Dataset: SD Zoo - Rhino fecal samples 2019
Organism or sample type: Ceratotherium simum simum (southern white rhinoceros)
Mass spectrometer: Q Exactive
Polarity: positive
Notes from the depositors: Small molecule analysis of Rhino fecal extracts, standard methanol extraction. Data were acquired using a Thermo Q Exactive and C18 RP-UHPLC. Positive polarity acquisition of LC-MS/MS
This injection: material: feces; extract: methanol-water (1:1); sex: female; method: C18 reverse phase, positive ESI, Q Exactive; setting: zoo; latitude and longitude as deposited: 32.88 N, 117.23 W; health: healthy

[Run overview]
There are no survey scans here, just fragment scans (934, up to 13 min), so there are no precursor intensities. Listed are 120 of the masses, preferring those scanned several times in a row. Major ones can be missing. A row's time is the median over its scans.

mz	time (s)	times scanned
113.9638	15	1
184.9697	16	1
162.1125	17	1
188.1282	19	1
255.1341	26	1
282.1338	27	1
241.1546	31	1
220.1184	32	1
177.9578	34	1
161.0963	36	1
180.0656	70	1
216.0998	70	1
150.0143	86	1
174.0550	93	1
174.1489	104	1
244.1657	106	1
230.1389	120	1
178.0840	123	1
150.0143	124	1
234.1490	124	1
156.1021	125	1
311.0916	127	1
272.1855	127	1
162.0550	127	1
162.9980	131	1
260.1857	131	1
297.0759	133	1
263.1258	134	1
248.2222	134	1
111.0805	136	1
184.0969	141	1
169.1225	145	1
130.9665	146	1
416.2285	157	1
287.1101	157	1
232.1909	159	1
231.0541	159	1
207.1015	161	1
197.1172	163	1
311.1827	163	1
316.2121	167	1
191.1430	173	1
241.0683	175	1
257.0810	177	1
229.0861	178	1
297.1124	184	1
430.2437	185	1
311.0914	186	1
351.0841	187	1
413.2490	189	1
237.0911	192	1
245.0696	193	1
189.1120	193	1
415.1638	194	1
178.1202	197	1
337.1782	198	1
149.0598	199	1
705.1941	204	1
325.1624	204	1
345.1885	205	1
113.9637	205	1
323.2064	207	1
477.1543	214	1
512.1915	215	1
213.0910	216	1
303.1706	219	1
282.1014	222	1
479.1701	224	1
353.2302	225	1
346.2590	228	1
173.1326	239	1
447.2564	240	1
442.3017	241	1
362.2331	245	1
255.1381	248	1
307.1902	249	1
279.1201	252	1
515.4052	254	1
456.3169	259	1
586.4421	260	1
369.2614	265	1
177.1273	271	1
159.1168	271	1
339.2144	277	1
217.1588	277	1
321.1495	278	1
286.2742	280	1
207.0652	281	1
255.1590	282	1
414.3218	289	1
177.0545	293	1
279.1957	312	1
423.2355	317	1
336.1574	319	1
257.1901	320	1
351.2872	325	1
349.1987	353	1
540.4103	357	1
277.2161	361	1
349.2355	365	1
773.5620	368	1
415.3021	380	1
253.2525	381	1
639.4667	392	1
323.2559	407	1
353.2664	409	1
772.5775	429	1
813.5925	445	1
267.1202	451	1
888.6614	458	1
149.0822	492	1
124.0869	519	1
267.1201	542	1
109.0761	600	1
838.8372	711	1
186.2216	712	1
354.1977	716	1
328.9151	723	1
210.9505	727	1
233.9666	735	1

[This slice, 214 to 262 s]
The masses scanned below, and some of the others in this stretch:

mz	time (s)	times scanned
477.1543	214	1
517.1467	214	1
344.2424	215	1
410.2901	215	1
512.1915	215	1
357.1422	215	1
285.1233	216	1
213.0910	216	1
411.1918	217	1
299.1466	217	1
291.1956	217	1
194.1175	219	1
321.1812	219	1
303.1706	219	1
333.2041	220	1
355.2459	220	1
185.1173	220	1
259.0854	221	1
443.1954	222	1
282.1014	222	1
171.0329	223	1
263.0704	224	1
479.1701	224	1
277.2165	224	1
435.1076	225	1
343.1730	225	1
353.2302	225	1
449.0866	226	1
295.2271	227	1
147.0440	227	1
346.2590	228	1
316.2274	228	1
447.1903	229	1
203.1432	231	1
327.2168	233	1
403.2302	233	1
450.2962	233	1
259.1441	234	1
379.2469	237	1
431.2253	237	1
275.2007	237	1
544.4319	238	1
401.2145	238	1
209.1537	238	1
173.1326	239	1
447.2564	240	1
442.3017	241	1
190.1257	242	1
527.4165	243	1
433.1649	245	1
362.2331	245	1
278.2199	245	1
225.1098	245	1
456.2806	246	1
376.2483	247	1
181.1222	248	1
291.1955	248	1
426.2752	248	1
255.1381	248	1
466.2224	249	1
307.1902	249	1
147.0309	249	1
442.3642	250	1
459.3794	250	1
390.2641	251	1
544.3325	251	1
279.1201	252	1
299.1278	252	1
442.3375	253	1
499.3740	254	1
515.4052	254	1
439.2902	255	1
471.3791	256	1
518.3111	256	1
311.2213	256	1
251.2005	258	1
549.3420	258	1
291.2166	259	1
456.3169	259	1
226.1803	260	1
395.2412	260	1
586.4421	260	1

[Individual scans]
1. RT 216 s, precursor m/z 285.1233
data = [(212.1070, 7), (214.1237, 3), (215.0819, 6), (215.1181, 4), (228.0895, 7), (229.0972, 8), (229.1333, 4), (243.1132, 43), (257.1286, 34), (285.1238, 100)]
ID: Composition C16H17N2O3+; not identified further. (p = 0.99).
Fragment ions:
  285.1238 C16H17N2O3+ precursor
  257.1286 C15H17N2O2+ (CO lost)
  243.1132 C14H15N2O2+ (C2H2O lost)
  229.1333 C14H17N2O+ (C2O2 lost)
  229.0972 C13H13N2O2+ (C3H4O lost)
  228.0895 C13H12N2O2+•
  215.1181 C13H15N2O+ (C3H2O2 lost)
  215.0819 C12H11N2O2+ (C4H6O lost)
  214.1237 C14H16NO+ (C2HNO2 lost)
  212.1070 C14H14NO+ (C2H3NO2 lost)

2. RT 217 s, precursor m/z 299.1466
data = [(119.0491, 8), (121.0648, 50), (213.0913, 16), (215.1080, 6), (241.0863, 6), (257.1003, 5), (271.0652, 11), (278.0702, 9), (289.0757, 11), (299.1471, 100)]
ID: Neutral losses: C3H6 to 257.1003. By mass alone: 121.0648 C8H9O+.

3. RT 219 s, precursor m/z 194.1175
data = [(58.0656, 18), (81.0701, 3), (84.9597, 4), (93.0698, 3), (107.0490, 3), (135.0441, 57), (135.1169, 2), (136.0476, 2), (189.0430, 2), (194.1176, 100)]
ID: Composition C11H16NO2+; not identified further. (p = 1.00).
Fragment ions:
  194.1176 C11H16NO2+ precursor
  135.1169 C10H15+ (CHNO2 lost)
  135.0441 C8H7O2+ (C3H9N lost)
  107.0490 C7H7O+ (C4H9NO lost)
  93.0698 C7H9+
  81.0701 C6H9+
  58.0656 C3H8N+

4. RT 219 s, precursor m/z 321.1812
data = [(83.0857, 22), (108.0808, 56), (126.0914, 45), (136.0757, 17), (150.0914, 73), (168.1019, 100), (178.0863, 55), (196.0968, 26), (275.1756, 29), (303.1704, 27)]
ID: C17H25N2O4+; most likely C17H24N2O4 as [M+H]+. No structure assigned. (p = 0.92).
Fragment ions:
  303.1704 C17H23N2O3+ (H2O lost)
  275.1756 C16H23N2O2+ (CH2O2 lost)
  196.0968 C10H14NO3+
  178.0863 C10H12NO2+
  168.1019 C9H14NO2+
  150.0914 C9H12NO+
  136.0757 C8H10NO+
  126.0914 C7H12NO+
  108.0808 C7H10N+
  83.0857 C6H11+

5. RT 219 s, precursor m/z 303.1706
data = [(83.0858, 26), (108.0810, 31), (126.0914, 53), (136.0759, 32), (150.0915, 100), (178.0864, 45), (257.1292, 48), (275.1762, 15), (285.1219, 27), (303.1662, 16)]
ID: Appears at about the same time as scan 4, and the two masses fit one molecule, C17H24N2O4, as [M+H]+ there and [M+H-H2O]+ here. The ion is then C17H23N2O3+.
Fragment ions:
  275.1762 C16H23N2O2+ (CO lost)
  257.1292 C15H17N2O2+ (C2H6O lost)
  178.0864 C10H12NO2+
  150.0915 C9H12NO+
  136.0759 C8H10NO+
  126.0914 C7H12NO+
  108.0810 C7H10N+
  83.0858 C6H11+

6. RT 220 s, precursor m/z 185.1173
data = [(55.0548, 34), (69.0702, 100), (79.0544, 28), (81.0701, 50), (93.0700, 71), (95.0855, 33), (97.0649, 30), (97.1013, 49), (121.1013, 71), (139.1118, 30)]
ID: C10H17O3+; most likely C10H16O3 as [M+H]+. No structure assigned. (p = 0.79).
Fragment ions:
  139.1118 C9H15O+ (CH2O2 lost)
  121.1013 C9H13+ (CH2O2 + H2O lost)
  97.1013 C7H13+ (C3H4O3 lost)
  97.0649 C6H9O+ (C4H8O2 lost)
  95.0855 C7H11+ (C3H6O3 lost)
  93.0700 C7H9+ (C3H8O3 lost)
  81.0701 C6H9+
  79.0544 C6H7+
  69.0702 C5H9+
  55.0548 C4H7+
Structure candidates, most likely first:
  Sebacic acid, O=C(O)CCCCCCCCC(=O)O as [M+H-H2O]+, p=0.18
  oxacycloundecane-2,11-dione, O=C1CCCCCCCCC(=O)O1 as [M+H]+, p=0.03
  other, p=0.79

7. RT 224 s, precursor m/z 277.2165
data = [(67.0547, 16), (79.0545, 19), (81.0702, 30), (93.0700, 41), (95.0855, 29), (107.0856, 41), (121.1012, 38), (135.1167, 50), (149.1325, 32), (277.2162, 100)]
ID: Composition C18H29O2+; not identified further. (p = 1.00).
Fragment ions:
  277.2162 C18H29O2+ precursor
  149.1325 C11H17+
  135.1167 C10H15+
  121.1012 C9H13+
  107.0856 C8H11+
  95.0855 C7H11+
  93.0700 C7H9+
  81.0702 C6H9+
  79.0545 C6H7+
  67.0547 C5H7+

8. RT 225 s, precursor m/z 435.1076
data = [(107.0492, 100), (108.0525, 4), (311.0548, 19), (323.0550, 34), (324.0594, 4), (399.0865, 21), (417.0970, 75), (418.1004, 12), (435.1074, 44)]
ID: Composition C24H19O8+; not identified further. (p = 1.00).
Fragment ions:
  435.1074 C24H19O8+ precursor
  417.0970 C24H17O7+ (H2O lost)
  399.0865 C24H15O6+ (2 H2O lost)
  323.0550 C18H11O6+
  311.0548 C17H11O6+
  107.0492 C7H7O+

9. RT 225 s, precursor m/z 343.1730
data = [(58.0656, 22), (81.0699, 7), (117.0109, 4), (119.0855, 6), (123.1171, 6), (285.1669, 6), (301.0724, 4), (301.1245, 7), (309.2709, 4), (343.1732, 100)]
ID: By mass alone: 123.1171 C9H15+, 119.0855 C9H11+, 81.0699 C6H9+, 58.0656 C3H8N+.

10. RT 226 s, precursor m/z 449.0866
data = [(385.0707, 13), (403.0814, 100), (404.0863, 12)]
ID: C24H17O9+; most likely C24H16O9 as [M+H]+. No structure assigned. (p = 0.98).
Fragment ions:
  403.0814 C23H15O7+ (CH2O2 lost)
  385.0707 C23H13O6+ (CH2O2 + H2O lost)
Structure candidates for C24H16O9 [M+H]+, most likely first:
  CC(C(=O)O)c1c(O)cc2c(c1C(=O)O)C1(OC(=O)c3ccccc31)c1ccc(O)cc1O2, p=0.04
  11-O-Demethyl-6-deoxypradinone I, Cc1cc2c(c(O)c1C(=O)O)-c1c(cc3c(c1O)C(=O)c1cc(O)cc(O)c1C3=O)CC2O, p=0.04
  CC(C(=O)O)c1ccc2c(c1C(=O)O)C(=O)OC21c2ccc(O)cc2Oc2cc(O)ccc21, p=0.04
  other, p=0.88

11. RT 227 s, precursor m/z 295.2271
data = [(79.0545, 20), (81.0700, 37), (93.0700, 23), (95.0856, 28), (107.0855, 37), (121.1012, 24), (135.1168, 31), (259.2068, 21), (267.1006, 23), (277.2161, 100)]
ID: Composition C18H31O3+; not identified further. (p = 1.00).
Fragment ions:
  277.2161 C18H29O2+ (H2O lost)
  135.1168 C10H15+
  121.1012 C9H13+
  107.0855 C8H11+
  95.0856 C7H11+
  93.0700 C7H9+
  81.0700 C6H9+
  79.0545 C6H7+

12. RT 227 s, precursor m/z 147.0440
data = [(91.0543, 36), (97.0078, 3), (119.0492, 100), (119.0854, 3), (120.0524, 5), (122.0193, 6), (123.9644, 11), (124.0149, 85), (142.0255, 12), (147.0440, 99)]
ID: Composition C9H7O2+; not identified further. (p = 1.00).
Fragment ions:
  147.0440 C9H7O2+ precursor
  119.0492 C8H7O+ (CO lost)
  91.0543 C7H7+ (C2O2 lost)

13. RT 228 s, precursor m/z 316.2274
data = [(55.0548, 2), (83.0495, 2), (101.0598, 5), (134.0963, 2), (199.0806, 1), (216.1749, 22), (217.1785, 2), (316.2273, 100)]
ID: Composition C20H30NO2+; not identified further. (p = 0.99).
Fragment ions:
  316.2273 C20H30NO2+ precursor
  216.1749 C15H22N+
  134.0963 C9H12N+
  101.0598 C5H9O2+
  83.0495 C5H7O+
  55.0548 C4H7+

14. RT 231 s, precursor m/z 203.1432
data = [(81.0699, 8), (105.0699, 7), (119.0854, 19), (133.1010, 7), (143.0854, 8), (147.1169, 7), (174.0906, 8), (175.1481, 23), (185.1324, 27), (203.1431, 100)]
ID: Composition C14H19O+; not identified further. (p = 1.00).
Fragment ions:
  203.1431 C14H19O+ precursor
  185.1324 C14H17+ (H2O lost)
  175.1481 C13H19+ (CO lost)
  147.1169 C11H15+ (C3H4O lost)
  143.0854 C11H11+ (C3H8O lost)
  133.1010 C10H13+ (C4H6O lost)
  119.0854 C9H11+ (C5H8O lost)
  105.0699 C8H9+ (C6H10O lost)
  81.0699 C6H9+

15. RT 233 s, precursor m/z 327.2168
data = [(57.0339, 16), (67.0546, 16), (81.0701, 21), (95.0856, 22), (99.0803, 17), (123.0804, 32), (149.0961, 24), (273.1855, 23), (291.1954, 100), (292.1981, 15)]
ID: C18H31O5+; most likely C18H30O5 as [M+H]+. No structure assigned. (p = 0.84).
Fragment ions:
  291.1954 C18H27O3+ (2 H2O lost)
  273.1855 C18H25O2+ (3 H2O lost)
  149.0961 C10H13O+
  123.0804 C8H11O+
  99.0803 C6H11O+
  95.0856 C7H11+
  81.0701 C6H9+
  67.0546 C5H7+
  57.0339 C3H5O+

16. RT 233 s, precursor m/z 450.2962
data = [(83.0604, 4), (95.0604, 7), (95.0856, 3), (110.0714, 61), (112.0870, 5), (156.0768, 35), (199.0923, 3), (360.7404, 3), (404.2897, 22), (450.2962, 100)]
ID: C24H40N3O5+; most likely C24H39N3O5 as [M+H]+. No structure assigned. (p = 0.75). Likely class: Carboxylic acids and derivatives.
Fragment ions:
  450.2962 C24H40N3O5+ precursor
  404.2897 C23H38N3O3+ (CH2O2 lost)
  156.0768 C6H10N3O2+
  112.0870 C5H10N3+
  110.0714 C5H8N3+
  95.0856 C7H11+
  95.0604 C5H7N2+
  83.0604 C4H7N2+

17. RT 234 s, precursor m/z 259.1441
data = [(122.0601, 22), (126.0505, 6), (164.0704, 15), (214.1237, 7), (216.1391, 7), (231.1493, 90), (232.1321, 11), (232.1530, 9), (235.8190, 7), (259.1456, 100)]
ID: Composition C15H19N2O2+; not identified further. (p = 1.00).
Fragment ions:
  259.1456 C15H19N2O2+ precursor
  231.1493 C14H19N2O+ (CO lost)
  216.1391 C14H18NO+ (HNCO lost)
  164.0704 C9H10NO2+ (C6H9N lost)
  122.0601 C7H8NO+

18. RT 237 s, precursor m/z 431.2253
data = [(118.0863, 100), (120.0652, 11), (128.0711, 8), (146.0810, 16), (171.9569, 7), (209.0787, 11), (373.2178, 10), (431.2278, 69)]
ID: By mass alone: 146.0810 C6H12NO3+, 128.0711 C6H10NO2+, 120.0652 C4H10NO3+, 118.0863 C5H12NO2+.

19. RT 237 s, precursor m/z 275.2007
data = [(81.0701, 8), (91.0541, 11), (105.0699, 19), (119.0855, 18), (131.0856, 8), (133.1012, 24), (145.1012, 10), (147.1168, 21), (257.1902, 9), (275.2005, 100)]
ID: Composition C18H27O2+; not identified further. (p = 1.00).
Fragment ions:
  275.2005 C18H27O2+ precursor
  257.1902 C18H25O+ (H2O lost)
  147.1168 C11H15+
  145.1012 C11H13+
  133.1012 C10H13+
  131.0856 C10H11+
  119.0855 C9H11+
  105.0699 C8H9+
  91.0541 C7H7+
  81.0701 C6H9+

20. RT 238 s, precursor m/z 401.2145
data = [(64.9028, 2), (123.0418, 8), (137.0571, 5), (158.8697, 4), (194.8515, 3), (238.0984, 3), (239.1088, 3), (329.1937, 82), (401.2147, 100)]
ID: Ranked ion formulas (unconfirmed): C18H34NaO8+ 0.33.

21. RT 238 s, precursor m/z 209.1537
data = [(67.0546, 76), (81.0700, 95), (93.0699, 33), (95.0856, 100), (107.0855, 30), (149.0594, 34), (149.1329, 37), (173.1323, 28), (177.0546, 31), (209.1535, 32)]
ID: Composition C13H21O2+; not identified further. (p = 1.00).
Fragment ions:
  209.1535 C13H21O2+ precursor
  173.1323 C13H17+ (2 H2O lost)
  149.1329 C11H17+ (C2H4O2 lost)
  107.0855 C8H11+
  95.0856 C7H11+
  93.0699 C7H9+
  81.0700 C6H9+
  67.0546 C5H7+

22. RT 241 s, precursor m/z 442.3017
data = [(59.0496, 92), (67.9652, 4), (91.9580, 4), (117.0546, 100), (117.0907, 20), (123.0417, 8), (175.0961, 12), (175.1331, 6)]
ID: C20H44NO9+; most likely C20H40O9 as [M+NH4]+. No structure assigned. (p = 0.94).
Fragment ions:
  175.1331 C9H19O3+
  175.0961 C8H15O4+
  117.0907 C6H13O2+
  117.0546 C5H9O3+
  59.0496 C3H7O+

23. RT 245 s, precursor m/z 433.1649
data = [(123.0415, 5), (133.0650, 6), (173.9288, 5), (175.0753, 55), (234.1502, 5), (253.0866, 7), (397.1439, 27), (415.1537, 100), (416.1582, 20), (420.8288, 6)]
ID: Formula only (level 4): ion C26H25O6+; adduct uncertain.
Fragment ions:
  415.1537 C26H23O5+ (H2O lost)
  397.1439 C26H21O4+ (2 H2O lost)
  253.0866 C16H13O3+
  175.0753 C11H11O2+
  133.0650 C9H9O+

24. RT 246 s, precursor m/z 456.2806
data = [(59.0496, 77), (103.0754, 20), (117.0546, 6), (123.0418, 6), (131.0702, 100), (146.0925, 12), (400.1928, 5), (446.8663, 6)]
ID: C20H42NO10+; most likely C20H38O10 as [M+NH4]+. No structure assigned. (p = 0.93).
Fragment ions:
  131.0702 C6H11O3+
  117.0546 C5H9O3+
  103.0754 C5H11O2+
  59.0496 C3H7O+

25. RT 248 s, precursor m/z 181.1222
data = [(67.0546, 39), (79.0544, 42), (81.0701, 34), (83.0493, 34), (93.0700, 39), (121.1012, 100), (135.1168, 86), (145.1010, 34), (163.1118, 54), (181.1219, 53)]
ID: C11H16O2, [M+H]+: Dihydroactinidiolide or an isomer (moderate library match). CC1(C)CCCC2(C)OC(=O)C=C12.
Fragment ions:
  181.1219 C11H17O2+ precursor
  163.1118 C11H15O+ (H2O lost)
  145.1010 C11H13+ (2 H2O lost)
  135.1168 C10H15+ (CH2O2 lost)
  121.1012 C9H13+ (C2H4O2 lost)
  93.0700 C7H9+ (C4H8O2 lost)
  81.0701 C6H9+
  79.0544 C6H7+
  67.0546 C5H7+

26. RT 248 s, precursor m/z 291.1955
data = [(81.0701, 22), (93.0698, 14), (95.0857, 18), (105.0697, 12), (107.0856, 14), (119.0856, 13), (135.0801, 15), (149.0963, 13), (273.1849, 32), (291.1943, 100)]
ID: Composition C18H27O3+; not identified further. (p = 1.00).
Fragment ions:
  291.1943 C18H27O3+ precursor
  273.1849 C18H25O2+ (H2O lost)
  149.0963 C10H13O+
  135.0801 C9H11O+
  119.0856 C9H11+
  107.0856 C8H11+
  105.0697 C8H9+
  95.0857 C7H11+
  93.0698 C7H9+
  81.0701 C6H9+

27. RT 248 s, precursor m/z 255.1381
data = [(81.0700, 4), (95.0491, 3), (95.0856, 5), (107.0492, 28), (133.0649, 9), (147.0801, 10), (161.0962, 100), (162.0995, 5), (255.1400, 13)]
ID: Composition C17H19O2+; not identified further. (p = 1.00).
Fragment ions:
  255.1400 C17H19O2+ precursor
  161.0962 C11H13O+ (C6H6O lost)
  147.0801 C10H11O+
  133.0649 C9H9O+
  107.0492 C7H7O+
  95.0856 C7H11+
Structure candidates for C17H18O2 [M+H]+, most likely first:
  4-[1-(4-hydroxyphenyl)cyclopentyl]phenol, Oc1ccc(C2(c3ccc(O)cc3)CCCC2)cc1, p=0.14
  other, p=0.86

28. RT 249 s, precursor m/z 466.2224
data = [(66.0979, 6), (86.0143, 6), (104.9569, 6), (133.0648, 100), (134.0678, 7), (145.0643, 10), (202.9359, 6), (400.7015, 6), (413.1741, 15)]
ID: C27H32NO6+; most likely C27H28O6 as [M+NH4]+. No structure assigned. (p = 0.94).
Fragment ions:
  413.1741 C27H25O4+ (2 H2O + NH3 lost)
  145.0643 C10H9O+
  133.0648 C9H9O+

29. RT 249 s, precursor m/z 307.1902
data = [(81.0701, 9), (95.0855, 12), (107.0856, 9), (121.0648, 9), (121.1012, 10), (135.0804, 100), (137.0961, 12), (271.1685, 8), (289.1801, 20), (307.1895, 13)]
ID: Composition C18H27O4+; not identified further. (p = 0.99).
Fragment ions:
  307.1895 C18H27O4+ precursor
  289.1801 C18H25O3+ (H2O lost)
  271.1685 C18H23O2+ (2 H2O lost)
  137.0961 C9H13O+
  135.0804 C9H11O+
  121.1012 C9H13+
  121.0648 C8H9O+
  107.0856 C8H11+
  95.0855 C7H11+
  81.0701 C6H9+

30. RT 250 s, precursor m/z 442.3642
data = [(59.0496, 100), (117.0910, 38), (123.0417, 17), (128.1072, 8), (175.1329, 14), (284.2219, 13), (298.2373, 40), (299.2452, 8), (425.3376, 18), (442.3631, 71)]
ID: Tentative composition C24H48N3O4+. (p = 0.57).
Fragment ions:
  442.3631 C24H48N3O4+ precursor
  425.3376 C24H45N2O4+ (NH3 lost)
  298.2373 C17H32NO3+
  284.2219 C16H30NO3+
  175.1329 C9H19O3+
  128.1072 C7H14NO+
  117.0910 C6H13O2+
  59.0496 C3H7O+

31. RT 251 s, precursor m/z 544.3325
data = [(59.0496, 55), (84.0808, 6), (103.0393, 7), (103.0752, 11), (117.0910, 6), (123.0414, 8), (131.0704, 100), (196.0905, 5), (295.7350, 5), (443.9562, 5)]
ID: C24H50NO12+; most likely C24H46O12 as [M+NH4]+. No structure assigned. (p = 0.98). Likely class: Carboxylic acids and derivatives.
Fragment ions:
  131.0704 C6H11O3+
  117.0910 C6H13O2+
  103.0752 C5H11O2+
  103.0393 C4H7O3+
  59.0496 C3H7O+

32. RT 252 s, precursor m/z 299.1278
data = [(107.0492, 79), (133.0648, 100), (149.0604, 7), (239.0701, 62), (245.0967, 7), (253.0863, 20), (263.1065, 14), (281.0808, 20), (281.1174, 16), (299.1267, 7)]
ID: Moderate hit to Enterolactone, O=C1OCC(Cc2cccc(O)c2)C1Cc1cccc(O)c1; C18H18O4 as [M+H]+. The formula is firmer than the structure.
Fragment ions:
  299.1267 C18H19O4+ precursor
  281.1174 C18H17O3+ (H2O lost)
  263.1065 C18H15O2+ (2 H2O lost)
  245.0967 C18H13O+ (3 H2O lost)
  149.0604 C9H9O2+
  133.0648 C9H9O+
  107.0492 C7H7O+

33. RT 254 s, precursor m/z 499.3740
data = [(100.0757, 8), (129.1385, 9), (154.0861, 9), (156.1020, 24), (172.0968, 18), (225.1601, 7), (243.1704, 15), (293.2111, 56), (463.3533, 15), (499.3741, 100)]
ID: Composition C27H51N2O6+; not identified further. (p = 0.95). Likely class: Fatty Acyls.
Fragment ions:
  499.3741 C27H51N2O6+ precursor
  463.3533 C27H47N2O4+ (2 H2O lost)
  293.2111 C18H29O3+
  243.1704 C12H23N2O3+
  225.1601 C12H21N2O2+
  172.0968 C8H14NO3+
  156.1020 C8H14NO2+
  154.0861 C8H12NO2+
  129.1385 C7H17N2+
  100.0757 C5H10NO+

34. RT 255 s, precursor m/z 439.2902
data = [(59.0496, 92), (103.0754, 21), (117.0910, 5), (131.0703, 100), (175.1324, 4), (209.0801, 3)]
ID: C21H43O9+; most likely C21H42O9 as [M+H]+. No structure assigned. (p = 0.98). Likely class: Organooxygen compounds.
Fragment ions:
  175.1324 C9H19O3+
  131.0703 C6H11O3+
  117.0910 C6H13O2+
  103.0754 C5H11O2+
  59.0496 C3H7O+
Structure candidates for C21H42O9 [M+H]+, most likely first:
  CC(O)COC(C)COC(C)COC(C)COC(C)COC(C)COC(C)C(=O)O (in silico), p=0.17
  CC(O)COC(C)COC(C)COC(C)COC(C)COC(C)COCCC(=O)O, p=0.08
  other, p=0.75

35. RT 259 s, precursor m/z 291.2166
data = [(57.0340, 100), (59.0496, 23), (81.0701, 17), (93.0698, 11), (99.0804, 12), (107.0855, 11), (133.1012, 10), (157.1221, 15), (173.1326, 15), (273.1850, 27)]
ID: C15H31O5+; most likely C15H30O5 as [M+H]+. No structure assigned. (p = 0.94).
Fragment ions:
  173.1326 C13H17+
  157.1221 C9H17O2+
  133.1012 C10H13+
  107.0855 C8H11+
  99.0804 C6H11O+
  93.0698 C7H9+
  81.0701 C6H9+
  59.0496 C3H7O+
  57.0340 C3H5O+
Structure candidates for C15H30O5 [M+H]+, most likely first:
  C=CCOCC(C)OCC(C)OCC(C)OCC(C)O, p=0.25
  2-[2-[2-(2-prop-2-enoxypropoxy)propoxy]propoxy]propan-1-ol, C=CCOC(C)COC(C)COC(C)COC(C)CO, p=0.09
  other, p=0.66

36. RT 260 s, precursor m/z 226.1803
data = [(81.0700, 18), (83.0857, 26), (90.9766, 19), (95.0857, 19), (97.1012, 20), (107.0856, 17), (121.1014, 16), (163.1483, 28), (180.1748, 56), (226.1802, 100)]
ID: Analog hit: FA 13:1;O2 | [M+H-H2O]+ | delta -0.9840 | +HN -O. Ion formula C13H24NO2+. Probably O replaced by NH (such as acid to amide); the site is not known. The formula is firmer than the structure.
Fragment ions:
  226.1802 C13H24NO2+ precursor
  180.1748 C12H22N+ (CH2O2 lost)
  163.1483 C12H19+ (CH5NO2 lost)
  121.1014 C9H13+
  107.0856 C8H11+
  97.1012 C7H13+
  95.0857 C7H11+
  83.0857 C6H11+
  81.0700 C6H9+

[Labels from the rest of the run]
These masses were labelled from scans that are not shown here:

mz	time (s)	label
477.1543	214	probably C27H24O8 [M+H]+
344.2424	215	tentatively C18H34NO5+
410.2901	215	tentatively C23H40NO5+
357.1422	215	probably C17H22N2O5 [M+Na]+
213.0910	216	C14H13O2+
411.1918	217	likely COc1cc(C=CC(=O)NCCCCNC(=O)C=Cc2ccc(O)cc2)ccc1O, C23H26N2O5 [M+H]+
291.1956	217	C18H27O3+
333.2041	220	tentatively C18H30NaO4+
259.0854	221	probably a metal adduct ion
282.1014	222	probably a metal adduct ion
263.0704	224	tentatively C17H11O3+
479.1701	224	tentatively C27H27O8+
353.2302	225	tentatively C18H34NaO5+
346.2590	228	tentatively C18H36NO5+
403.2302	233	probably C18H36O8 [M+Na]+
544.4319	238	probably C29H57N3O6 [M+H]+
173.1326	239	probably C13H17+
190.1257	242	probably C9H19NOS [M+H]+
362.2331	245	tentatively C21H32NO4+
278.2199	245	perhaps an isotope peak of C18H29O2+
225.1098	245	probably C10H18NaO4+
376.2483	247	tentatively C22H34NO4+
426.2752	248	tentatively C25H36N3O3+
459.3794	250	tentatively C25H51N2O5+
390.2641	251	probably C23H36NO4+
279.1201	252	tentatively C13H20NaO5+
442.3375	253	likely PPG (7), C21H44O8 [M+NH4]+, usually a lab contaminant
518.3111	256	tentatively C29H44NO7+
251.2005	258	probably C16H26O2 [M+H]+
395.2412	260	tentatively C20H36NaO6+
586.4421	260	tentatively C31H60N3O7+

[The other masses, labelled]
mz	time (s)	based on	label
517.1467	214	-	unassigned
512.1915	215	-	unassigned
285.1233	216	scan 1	C16H17N2O3+
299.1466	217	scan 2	unassigned
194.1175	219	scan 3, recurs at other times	C11H16NO2+ (perhaps background, or a peak's tail)
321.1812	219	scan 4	probably C17H24N2O4 [M+H]+
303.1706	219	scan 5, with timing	probably [M+H-H2O]+ of the molecule that gives 321.1812 (C17H24N2O4)
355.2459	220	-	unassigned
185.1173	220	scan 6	probably C10H16O3 [M+H]+
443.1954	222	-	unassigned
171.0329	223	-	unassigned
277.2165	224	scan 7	C18H29O2+
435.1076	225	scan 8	C24H19O8+
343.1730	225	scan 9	unassigned
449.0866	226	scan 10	probably C24H16O9 [M+H]+
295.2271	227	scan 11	C18H31O3+
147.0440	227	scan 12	C9H7O2+
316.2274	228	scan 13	C20H30NO2+
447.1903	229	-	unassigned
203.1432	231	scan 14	C14H19O+
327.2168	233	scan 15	probably C18H30O5 [M+H]+
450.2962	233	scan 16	probably C24H39N3O5 [M+H]+
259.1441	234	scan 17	C15H19N2O2+
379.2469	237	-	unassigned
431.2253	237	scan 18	unassigned
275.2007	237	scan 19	C18H27O2+
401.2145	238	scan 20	unassigned
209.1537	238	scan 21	C13H21O2+
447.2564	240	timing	probably [M+Na]+ of the molecule that gives 442.3017 (C20H40O9)
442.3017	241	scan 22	probably C20H40O9 [M+NH4]+
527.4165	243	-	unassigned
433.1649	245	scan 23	C26H25O6+
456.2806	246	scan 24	probably C20H38O10 [M+NH4]+
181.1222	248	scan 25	tentatively Dihydroactinidiolide or an isomer, C11H16O2 [M+H]+
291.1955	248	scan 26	C18H27O3+
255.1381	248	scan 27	C17H19O2+
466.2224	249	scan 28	probably C27H28O6 [M+NH4]+
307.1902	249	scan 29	C18H27O4+
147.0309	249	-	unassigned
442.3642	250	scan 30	tentatively C24H48N3O4+
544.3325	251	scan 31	probably C24H46O12 [M+NH4]+
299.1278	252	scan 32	tentatively Enterolactone or an isomer, C18H18O4 [M+H]+
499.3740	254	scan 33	C27H51N2O6+
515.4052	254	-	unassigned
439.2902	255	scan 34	probably C21H42O9 [M+H]+
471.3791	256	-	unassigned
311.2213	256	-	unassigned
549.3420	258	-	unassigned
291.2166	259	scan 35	probably C15H30O5 [M+H]+
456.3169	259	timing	probably [M+NH4]+ of the molecule that gives 439.2902 (C21H42O9)
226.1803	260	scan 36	C13H24NO2+

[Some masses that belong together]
- At 219 s, 2 masses probably come from one molecule, C17H24N2O4: 321.1812 [M+H]+ and 303.1706 [M+H-H2O]+.
- At 241 s, 2 masses probably come from one molecule, C20H40O9: 442.3017 [M+NH4]+ and 447.2564 [M+Na]+.
- At 255 s, 2 masses probably come from one molecule, C21H42O9: 439.2902 [M+H]+ and 456.3169 [M+NH4]+.